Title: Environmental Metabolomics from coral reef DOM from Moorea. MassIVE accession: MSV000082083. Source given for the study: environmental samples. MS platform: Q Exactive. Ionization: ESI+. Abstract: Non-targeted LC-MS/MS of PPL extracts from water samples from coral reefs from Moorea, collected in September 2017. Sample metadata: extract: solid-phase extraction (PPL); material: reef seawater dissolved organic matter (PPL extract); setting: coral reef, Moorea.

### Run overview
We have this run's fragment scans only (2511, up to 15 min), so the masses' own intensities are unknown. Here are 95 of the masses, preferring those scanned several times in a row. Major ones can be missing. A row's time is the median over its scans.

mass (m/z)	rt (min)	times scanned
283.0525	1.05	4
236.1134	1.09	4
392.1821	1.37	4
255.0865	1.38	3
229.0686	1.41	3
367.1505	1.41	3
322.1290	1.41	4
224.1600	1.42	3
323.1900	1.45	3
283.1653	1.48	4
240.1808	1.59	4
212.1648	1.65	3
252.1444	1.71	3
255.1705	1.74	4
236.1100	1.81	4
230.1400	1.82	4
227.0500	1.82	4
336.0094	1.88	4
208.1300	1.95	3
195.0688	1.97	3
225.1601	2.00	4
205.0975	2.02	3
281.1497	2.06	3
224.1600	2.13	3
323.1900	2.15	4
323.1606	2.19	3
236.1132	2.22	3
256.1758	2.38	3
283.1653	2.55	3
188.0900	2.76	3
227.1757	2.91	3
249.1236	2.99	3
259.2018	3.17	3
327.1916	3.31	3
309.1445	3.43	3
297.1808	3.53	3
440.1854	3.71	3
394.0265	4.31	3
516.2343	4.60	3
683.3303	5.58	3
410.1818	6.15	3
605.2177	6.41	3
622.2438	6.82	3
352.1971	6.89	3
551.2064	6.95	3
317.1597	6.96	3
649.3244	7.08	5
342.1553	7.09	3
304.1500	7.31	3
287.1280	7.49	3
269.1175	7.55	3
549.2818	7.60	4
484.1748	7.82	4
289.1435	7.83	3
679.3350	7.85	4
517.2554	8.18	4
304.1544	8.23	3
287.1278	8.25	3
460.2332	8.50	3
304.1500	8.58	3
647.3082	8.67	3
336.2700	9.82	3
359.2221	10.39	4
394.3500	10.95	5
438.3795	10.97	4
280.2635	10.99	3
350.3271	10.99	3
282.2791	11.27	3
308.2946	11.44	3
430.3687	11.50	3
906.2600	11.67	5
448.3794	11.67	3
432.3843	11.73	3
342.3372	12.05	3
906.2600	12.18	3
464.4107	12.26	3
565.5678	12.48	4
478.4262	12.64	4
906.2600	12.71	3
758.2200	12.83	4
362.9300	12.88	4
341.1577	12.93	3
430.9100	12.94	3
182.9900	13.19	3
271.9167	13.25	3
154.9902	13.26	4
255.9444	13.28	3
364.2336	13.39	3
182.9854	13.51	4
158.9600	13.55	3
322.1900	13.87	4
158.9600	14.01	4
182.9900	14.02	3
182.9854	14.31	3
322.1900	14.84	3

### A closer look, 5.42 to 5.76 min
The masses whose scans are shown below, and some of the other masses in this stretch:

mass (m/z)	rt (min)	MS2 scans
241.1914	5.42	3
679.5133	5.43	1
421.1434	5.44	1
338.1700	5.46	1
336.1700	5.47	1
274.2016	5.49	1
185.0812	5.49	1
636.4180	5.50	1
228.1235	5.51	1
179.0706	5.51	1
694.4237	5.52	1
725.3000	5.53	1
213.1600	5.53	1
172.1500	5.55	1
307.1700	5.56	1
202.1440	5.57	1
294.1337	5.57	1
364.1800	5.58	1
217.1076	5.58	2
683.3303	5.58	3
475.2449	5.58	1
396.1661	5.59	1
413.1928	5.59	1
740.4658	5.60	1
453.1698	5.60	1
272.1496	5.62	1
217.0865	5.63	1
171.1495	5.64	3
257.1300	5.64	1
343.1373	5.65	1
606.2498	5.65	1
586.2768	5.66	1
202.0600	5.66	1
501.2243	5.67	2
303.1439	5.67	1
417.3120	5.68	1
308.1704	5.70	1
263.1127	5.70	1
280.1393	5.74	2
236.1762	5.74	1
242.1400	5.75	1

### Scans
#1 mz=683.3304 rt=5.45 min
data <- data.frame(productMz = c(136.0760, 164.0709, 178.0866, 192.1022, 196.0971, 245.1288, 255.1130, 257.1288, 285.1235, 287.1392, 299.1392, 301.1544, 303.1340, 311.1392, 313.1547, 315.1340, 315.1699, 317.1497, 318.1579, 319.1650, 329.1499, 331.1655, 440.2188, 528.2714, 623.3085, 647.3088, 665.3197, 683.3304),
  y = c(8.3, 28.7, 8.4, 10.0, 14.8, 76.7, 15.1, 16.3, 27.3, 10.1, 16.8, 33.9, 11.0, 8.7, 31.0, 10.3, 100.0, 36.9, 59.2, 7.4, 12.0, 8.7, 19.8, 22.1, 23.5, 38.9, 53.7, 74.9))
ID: Mass differences fit H2O to 665.3197, 2 H2O to 647.3088, C2H4O2 to 623.3085. Candidate ion formulas, none certain: C38H46F3N2O6+ 0.83. The first would be C38H45F3N2O6 as [M+H]+. Assuming C38H46F3N2O6+: peaks explained: 665.3197 C38H44F3N2O5+, 647.3088 C38H42F3N2O4+, 623.3085 C36H42F3N2O4+, 329.1499 C18H21N2O4+, 319.1650 C17H23N2O4+, 317.1497 C17H21N2O4+, 315.1699 C18H23N2O3+, 315.1340 C17H19N2O4+, 313.1547 C18H21N2O3+, 311.1392 C18H19N2O3+, 303.1340 C16H19N2O4+, 301.1544 C17H21N2O3+, 299.1392 C17H19N2O3+, 287.1392 C16H19N2O3+, 285.1235 C16H17N2O3+, 257.1288 C15H17N2O2+, 255.1130 C15H15N2O2+, 245.1288 C14H17N2O2+, 196.0971 C10H14NO3+, 192.1022 C11H14NO2+, 178.0866 C10H12NO2+, 164.0709 C9H10NO2+, 136.0760 C8H10NO+.

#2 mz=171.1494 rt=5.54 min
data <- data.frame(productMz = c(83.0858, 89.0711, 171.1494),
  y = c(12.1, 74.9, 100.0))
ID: C9H19N2O+; most likely C9H18N2O as [M+H]+. No structure assigned. (p = 0.93).
Possible structures for C9H18N2O [M+H]+ (probability):
- 2-amino-N-cyclohexylpropanamide, CC(N)C(=O)NC1CCCCC1: 8%
- 2-(methylamino)-N-(1-methylcyclopentyl)acetamide, CNCC(=O)NC1(C)CCCC1: 4%
- 1-Cyclohexyl-3-ethylurea, CCNC(=O)NC1CCCCC1: 4%
- not listed: 84%
Peak assignments:
- 83.0858 C6H11+ (loss of C3H8N2O)
- 89.0711 C3H9N2O+ (loss of C6H10)
- 171.1494 C9H19N2O+ precursor

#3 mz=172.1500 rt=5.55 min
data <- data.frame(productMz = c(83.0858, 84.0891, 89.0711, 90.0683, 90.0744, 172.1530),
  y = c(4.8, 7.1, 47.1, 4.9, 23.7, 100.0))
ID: Unassigned.

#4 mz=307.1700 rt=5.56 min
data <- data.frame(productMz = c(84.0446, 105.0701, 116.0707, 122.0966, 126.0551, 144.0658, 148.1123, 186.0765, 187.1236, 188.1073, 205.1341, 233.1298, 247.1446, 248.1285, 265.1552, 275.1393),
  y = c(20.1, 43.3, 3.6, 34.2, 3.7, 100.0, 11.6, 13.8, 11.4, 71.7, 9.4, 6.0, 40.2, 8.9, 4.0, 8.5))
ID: Low-mass fragments fit 148.1123 C10H14N+, 144.0658 C6H10NO3+, 122.0966 C8H12N+, 105.0701 C8H9+, 84.0446 C4H6NO+.

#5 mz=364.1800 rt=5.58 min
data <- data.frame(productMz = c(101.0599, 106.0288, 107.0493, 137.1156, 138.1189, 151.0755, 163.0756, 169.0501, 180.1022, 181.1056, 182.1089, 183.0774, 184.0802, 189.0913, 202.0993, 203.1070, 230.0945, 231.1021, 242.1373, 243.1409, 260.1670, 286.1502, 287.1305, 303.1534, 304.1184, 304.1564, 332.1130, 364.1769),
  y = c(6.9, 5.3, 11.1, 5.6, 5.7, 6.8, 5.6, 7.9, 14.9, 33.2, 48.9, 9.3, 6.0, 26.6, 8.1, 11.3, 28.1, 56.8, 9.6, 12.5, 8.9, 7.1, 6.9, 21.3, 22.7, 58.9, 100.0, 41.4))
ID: Low-mass fragments fit 107.0493 C7H7O+, 101.0599 C5H9O2+.

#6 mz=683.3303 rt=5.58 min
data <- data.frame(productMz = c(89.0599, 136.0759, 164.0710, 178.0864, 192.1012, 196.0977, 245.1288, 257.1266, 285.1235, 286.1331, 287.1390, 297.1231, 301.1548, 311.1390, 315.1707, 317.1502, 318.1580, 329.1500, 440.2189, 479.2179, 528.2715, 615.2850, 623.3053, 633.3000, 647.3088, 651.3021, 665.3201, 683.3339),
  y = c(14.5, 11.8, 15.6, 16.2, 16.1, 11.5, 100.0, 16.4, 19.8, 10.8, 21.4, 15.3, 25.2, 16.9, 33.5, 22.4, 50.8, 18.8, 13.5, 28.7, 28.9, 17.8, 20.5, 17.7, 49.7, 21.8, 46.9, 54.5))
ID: Mass differences fit H2O to 665.3201, 2 H2O to 647.3088. Low-mass fragments fit 136.0759 C8H10NO+, 89.0599 C4H9O2+.

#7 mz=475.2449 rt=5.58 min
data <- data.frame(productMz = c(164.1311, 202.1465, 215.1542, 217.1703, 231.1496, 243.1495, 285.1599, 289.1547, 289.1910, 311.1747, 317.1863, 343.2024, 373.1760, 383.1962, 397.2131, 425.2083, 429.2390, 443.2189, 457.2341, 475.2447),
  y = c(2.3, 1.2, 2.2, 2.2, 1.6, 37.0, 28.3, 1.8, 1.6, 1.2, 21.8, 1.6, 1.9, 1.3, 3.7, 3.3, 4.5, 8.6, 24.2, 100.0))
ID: C25H35N2O7+; most likely C25H34N2O7 as [M+H]+. No structure assigned. (p = 0.92).
Peak assignments:
- 215.1542 C14H19N2+
- 217.1703 C14H21N2+
- 231.1496 C14H19N2O+
- 243.1495 C15H19N2O+
- 285.1599 C17H21N2O2+
- 289.1547 C16H21N2O3+
- 289.1910 C17H25N2O2+
- 317.1863 C18H25N2O3+
- 343.2024 C20H27N2O3+
- 373.1760 C20H25N2O5+
- 397.2131 C23H29N2O4+ (loss of C2H6O3)
- 425.2083 C24H29N2O5+
- 429.2390 C24H33N2O5+ (loss of CH2O2)
- 443.2189 C24H31N2O6+ (loss of CH4O)
- 457.2341 C25H33N2O6+ (loss of H2O)
- 475.2447 C25H35N2O7+ precursor

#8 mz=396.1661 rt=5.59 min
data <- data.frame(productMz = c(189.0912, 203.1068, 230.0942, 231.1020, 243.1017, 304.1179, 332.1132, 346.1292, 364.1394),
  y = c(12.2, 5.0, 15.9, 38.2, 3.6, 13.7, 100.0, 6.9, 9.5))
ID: The ion is C19H26NO8+. (p = 0.97).
Peak assignments:
- 189.0912 C12H13O2+
- 203.1068 C13H15O2+
- 230.0942 C14H14O3+•
- 231.1020 C14H15O3+
- 304.1179 C16H18NO5+ (loss of C3H8O3)
- 332.1132 C17H18NO6+
- 346.1292 C18H20NO6+
- 364.1394 C18H22NO7+ (loss of CH4O)

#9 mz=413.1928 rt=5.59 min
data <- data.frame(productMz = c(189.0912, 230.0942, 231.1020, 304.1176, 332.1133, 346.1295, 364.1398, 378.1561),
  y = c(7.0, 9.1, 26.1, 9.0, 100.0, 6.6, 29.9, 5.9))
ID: C19H29N2O8+; most likely C19H25NO8 as [M+NH4]+. No structure assigned. (p = 0.93).
Peak assignments:
- 189.0912 C12H13O2+
- 231.1020 C14H15O3+
- 304.1176 C16H18NO5+
- 332.1133 C17H18NO6+
- 346.1295 C18H20NO6+
- 364.1398 C18H22NO7+
- 378.1561 C19H24NO7+ (loss of H2O + NH3)

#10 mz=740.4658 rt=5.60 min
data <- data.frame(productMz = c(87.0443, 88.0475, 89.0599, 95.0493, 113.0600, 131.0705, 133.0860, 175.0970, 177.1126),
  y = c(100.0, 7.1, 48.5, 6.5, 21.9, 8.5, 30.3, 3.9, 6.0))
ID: Tentatively HO-PEG16-OH, OCCOCCOCCOCCOCCOCCOCCOCCOCCOCCOCCOCCOCCOCCOCCOCCO (C32H66O17, [M+NH4]+). (p = 0.60). Likely class: Organooxygen compounds.
Possible structures for C32H66O17 [M+NH4]+ (probability):
- HO-PEG16-OH, OCCOCCOCCOCCOCCOCCOCCOCCOCCOCCOCCOCCOCCOCCOCCOCCO: 60%
- CCOC(O)COCCOCCOCCOCCOCCOCCOCCOCCOCCOCCOCCOCCOCCOCCO: 5%
- not listed: 35%
Peak assignments:
- 87.0443 C4H7O2+
- 89.0599 C4H9O2+
- 95.0493 C6H7O+
- 113.0600 C6H9O2+
- 131.0705 C6H11O3+
- 133.0860 C6H13O3+
- 177.1126 C8H17O4+

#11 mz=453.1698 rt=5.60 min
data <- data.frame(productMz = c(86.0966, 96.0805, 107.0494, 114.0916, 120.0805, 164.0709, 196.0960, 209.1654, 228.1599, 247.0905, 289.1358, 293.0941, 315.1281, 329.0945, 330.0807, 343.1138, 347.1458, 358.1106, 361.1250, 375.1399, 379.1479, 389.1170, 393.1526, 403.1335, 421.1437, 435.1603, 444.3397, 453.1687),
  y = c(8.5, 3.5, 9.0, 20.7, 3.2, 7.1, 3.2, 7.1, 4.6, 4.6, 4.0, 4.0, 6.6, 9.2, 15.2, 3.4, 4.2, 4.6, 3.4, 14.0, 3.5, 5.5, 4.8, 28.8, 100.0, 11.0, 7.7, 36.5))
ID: Mass differences fit H2O to 435.1603, CH4O to 421.1437. Low-mass fragments fit 114.0916 C6H12NO+, 107.0494 C7H7O+, 86.0966 C5H12N+. Candidate ion formulas, none certain: C15H30N2NaO12+ 0.15.

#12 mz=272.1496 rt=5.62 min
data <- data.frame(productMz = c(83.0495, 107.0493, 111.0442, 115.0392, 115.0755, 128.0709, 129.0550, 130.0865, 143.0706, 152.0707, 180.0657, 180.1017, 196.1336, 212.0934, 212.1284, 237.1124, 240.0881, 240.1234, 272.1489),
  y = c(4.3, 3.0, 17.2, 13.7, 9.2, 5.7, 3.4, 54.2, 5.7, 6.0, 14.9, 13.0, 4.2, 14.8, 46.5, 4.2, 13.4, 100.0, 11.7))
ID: C13H22NO5+; most likely C13H21NO5 as [M+H]+. No structure assigned. (p = 0.85).
Peak assignments:
- 83.0495 C5H7O+
- 111.0442 C6H7O2+
- 115.0392 C5H7O3+
- 115.0755 C6H11O2+
- 128.0709 C6H10NO2+
- 130.0865 C6H12NO2+
- 143.0706 C7H11O3+
- 152.0707 C8H10NO2+
- 180.1017 C10H14NO2+ (loss of C3H8O3)
- 196.1336 C11H18NO2+ (loss of C2H4O3)
- 212.1284 C11H18NO3+ (loss of C2H4O2)
- 237.1124 C13H17O4+ (loss of H2O + NH3)
- 240.1234 C12H18NO4+ (loss of CH4O)
- 272.1489 C13H22NO5+ precursor

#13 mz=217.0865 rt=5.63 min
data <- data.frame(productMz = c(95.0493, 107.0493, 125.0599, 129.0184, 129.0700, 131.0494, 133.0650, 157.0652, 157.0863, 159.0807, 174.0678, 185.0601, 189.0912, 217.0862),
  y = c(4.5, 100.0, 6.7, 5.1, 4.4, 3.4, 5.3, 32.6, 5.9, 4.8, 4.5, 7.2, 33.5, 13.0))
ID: The ion is C13H13O3+. (p = 0.99).
Peak assignments:
- 95.0493 C6H7O+
- 107.0493 C7H7O+
- 125.0599 C7H9O2+ (loss of C6H4O)
- 129.0700 C10H9+ (loss of C3H4O3)
- 133.0650 C9H9O+ (loss of C4H4O2)
- 157.0652 C11H9O+ (loss of C2H4O2)
- 159.0807 C11H11O+ (loss of C2H2O2)
- 185.0601 C12H9O2+ (loss of CH4O)
- 189.0912 C12H13O2+ (loss of CO)
- 217.0862 C13H13O3+ precursor

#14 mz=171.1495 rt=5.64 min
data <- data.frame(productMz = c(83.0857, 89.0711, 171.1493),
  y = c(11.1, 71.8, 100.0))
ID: C9H19N2O+; most likely C9H18N2O as [M+H]+. No structure assigned. (p = 0.93).
Possible structures for C9H18N2O [M+H]+ (probability):
- 2-amino-N-cyclohexylpropanamide, CC(N)C(=O)NC1CCCCC1: 8%
- 2-(methylamino)-N-(1-methylcyclopentyl)acetamide, CNCC(=O)NC1(C)CCCC1: 4%
- 1-Cyclohexyl-3-ethylurea, CCNC(=O)NC1CCCCC1: 4%
- not listed: 84%
Peak assignments:
- 83.0857 C6H11+ (loss of C3H8N2O)
- 89.0711 C3H9N2O+ (loss of C6H10)
- 171.1493 C9H19N2O+ precursor

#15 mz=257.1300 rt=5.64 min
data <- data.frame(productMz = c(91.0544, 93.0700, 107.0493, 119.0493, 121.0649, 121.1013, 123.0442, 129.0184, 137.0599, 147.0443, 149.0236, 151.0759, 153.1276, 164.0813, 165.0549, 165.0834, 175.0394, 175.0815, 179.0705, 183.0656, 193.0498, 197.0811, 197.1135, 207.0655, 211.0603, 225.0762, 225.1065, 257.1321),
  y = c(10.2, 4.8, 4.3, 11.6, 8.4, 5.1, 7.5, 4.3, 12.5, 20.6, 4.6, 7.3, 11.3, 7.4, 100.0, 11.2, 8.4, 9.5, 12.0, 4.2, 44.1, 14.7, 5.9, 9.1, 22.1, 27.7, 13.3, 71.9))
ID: Low-mass fragments fit 153.1276 C10H17O+, 151.0759 C9H11O2+, 123.0442 C7H7O2+, 121.1013 C9H13+, 121.0649 C8H9O+, 91.0544 C7H7+.

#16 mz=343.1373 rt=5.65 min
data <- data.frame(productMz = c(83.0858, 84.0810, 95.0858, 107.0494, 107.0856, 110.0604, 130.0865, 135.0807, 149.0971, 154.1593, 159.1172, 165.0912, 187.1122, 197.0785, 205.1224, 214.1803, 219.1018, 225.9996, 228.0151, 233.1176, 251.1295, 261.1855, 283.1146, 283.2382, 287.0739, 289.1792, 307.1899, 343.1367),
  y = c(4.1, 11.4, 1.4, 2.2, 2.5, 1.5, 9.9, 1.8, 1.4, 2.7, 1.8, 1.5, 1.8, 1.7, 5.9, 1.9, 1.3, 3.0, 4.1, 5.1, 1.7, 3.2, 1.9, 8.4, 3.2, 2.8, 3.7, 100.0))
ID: Mass differences fit C4H8 to 287.0739, C6H10O4 to 197.0785. Low-mass fragments fit 159.1172 C12H15+, 135.0807 C9H11O+, 130.0865 C6H12NO2+, 110.0604 C6H8NO+, 107.0856 C8H11+, 107.0494 C7H7O+, 95.0858 C7H11+, 84.0810 C5H10N+, 83.0858 C6H11+.

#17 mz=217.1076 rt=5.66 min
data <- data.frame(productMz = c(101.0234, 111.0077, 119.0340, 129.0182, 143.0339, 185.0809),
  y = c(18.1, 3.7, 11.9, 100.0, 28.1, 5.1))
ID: C10H17O5+; most likely C10H16O5 as [M+H]+. No structure assigned. (p = 0.84). Likely class: Keto acids and derivatives.
Peak assignments:
- 101.0234 C4H5O3+
- 119.0340 C4H7O4+ (loss of C6H10O)
- 129.0182 C5H5O4+ (loss of C5H12O)
- 143.0339 C6H7O4+ (loss of C4H10O)
- 185.0809 C9H13O4+ (loss of CH4O)

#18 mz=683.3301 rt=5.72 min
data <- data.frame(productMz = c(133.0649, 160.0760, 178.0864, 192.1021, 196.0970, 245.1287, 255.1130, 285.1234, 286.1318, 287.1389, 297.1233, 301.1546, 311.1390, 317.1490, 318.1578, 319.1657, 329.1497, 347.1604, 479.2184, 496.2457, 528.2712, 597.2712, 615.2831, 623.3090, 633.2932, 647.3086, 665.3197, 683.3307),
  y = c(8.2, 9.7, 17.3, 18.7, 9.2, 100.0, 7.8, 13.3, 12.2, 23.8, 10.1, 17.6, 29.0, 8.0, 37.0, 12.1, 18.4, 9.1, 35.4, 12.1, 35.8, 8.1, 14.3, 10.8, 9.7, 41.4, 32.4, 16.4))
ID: Mass differences fit H2O to 665.3197, 2 H2O to 647.3086, C2H4O2 to 623.3090. Candidate ion formulas, none certain: C38H46F3N2O6+ 0.80; C35H47N4O10+ 0.15. The first would be C38H45F3N2O6 as [M+H]+. Assuming C38H46F3N2O6+: peaks explained: 665.3197 C38H44F3N2O5+, 647.3086 C38H42F3N2O4+, 633.2932 C37H40F3N2O4+, 623.3090 C36H42F3N2O4+, 615.2831 C37H38F3N2O3+, 496.2457 C30H33F3NO2+, 329.1497 C18H21N2O4+, 317.1490 C17H21N2O4+, 311.1390 C18H19N2O3+, 301.1546 C17H21N2O3+, 297.1233 C17H17N2O3+, 287.1389 C16H19N2O3+, 285.1234 C16H17N2O3+, 255.1130 C15H15N2O2+, 245.1287 C14H17N2O2+, 196.0970 C10H14NO3+, 192.1021 C11H14NO2+, 178.0864 C10H12NO2+, 160.0760 C10H10NO+, 133.0649 C9H9O+.

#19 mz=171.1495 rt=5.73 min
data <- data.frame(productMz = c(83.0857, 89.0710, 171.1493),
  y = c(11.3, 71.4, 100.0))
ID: C9H19N2O+; most likely C9H18N2O as [M+H]+. No structure assigned. (p = 0.92).
Peak assignments:
- 83.0857 C6H11+ (loss of C3H8N2O)
- 89.0710 C3H9N2O+ (loss of C6H10)
- 171.1493 C9H19N2O+ precursor

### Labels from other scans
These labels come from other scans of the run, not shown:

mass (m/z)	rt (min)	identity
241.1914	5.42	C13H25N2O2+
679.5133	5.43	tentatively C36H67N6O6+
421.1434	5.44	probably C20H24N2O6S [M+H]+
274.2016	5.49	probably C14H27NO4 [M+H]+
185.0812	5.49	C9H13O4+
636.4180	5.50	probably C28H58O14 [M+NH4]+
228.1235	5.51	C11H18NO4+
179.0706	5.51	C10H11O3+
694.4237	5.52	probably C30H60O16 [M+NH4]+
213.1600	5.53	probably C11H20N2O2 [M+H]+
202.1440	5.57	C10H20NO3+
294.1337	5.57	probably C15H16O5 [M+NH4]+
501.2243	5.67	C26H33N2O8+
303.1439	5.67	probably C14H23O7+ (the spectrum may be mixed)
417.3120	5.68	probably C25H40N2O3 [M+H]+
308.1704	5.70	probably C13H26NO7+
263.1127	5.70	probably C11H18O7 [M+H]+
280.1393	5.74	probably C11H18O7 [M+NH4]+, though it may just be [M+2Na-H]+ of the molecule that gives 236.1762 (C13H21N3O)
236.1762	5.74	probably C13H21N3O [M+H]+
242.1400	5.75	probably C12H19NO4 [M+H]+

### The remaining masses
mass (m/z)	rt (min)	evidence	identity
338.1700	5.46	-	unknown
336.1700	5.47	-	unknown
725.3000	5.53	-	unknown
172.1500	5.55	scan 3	unknown
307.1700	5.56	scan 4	unknown
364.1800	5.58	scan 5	unknown
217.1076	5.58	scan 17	probably C10H16O5 [M+H]+
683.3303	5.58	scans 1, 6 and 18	unknown
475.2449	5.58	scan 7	probably C25H34N2O7 [M+H]+
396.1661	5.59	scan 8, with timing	probably [M+H]+ of the molecule that gives 413.1928 (C19H25NO8)
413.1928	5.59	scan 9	probably C19H25NO8 [M+NH4]+
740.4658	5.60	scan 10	tentatively HO-PEG16-OH, C32H66O17 [M+NH4]+, usually a lab contaminant
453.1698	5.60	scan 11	unknown
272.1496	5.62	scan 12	probably C13H21NO5 [M+H]+
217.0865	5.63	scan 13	C13H13O3+
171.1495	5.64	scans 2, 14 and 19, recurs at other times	probably C9H18N2O [M+H]+ (perhaps background, or a peak's tail)
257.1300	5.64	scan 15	unknown
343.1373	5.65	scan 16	unknown
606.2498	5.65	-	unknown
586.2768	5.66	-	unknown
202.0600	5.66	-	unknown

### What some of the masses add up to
- At 5.59 min, 2 masses probably come from one molecule, C19H25NO8: 413.1928 [M+NH4]+ and 396.1661 [M+H]+.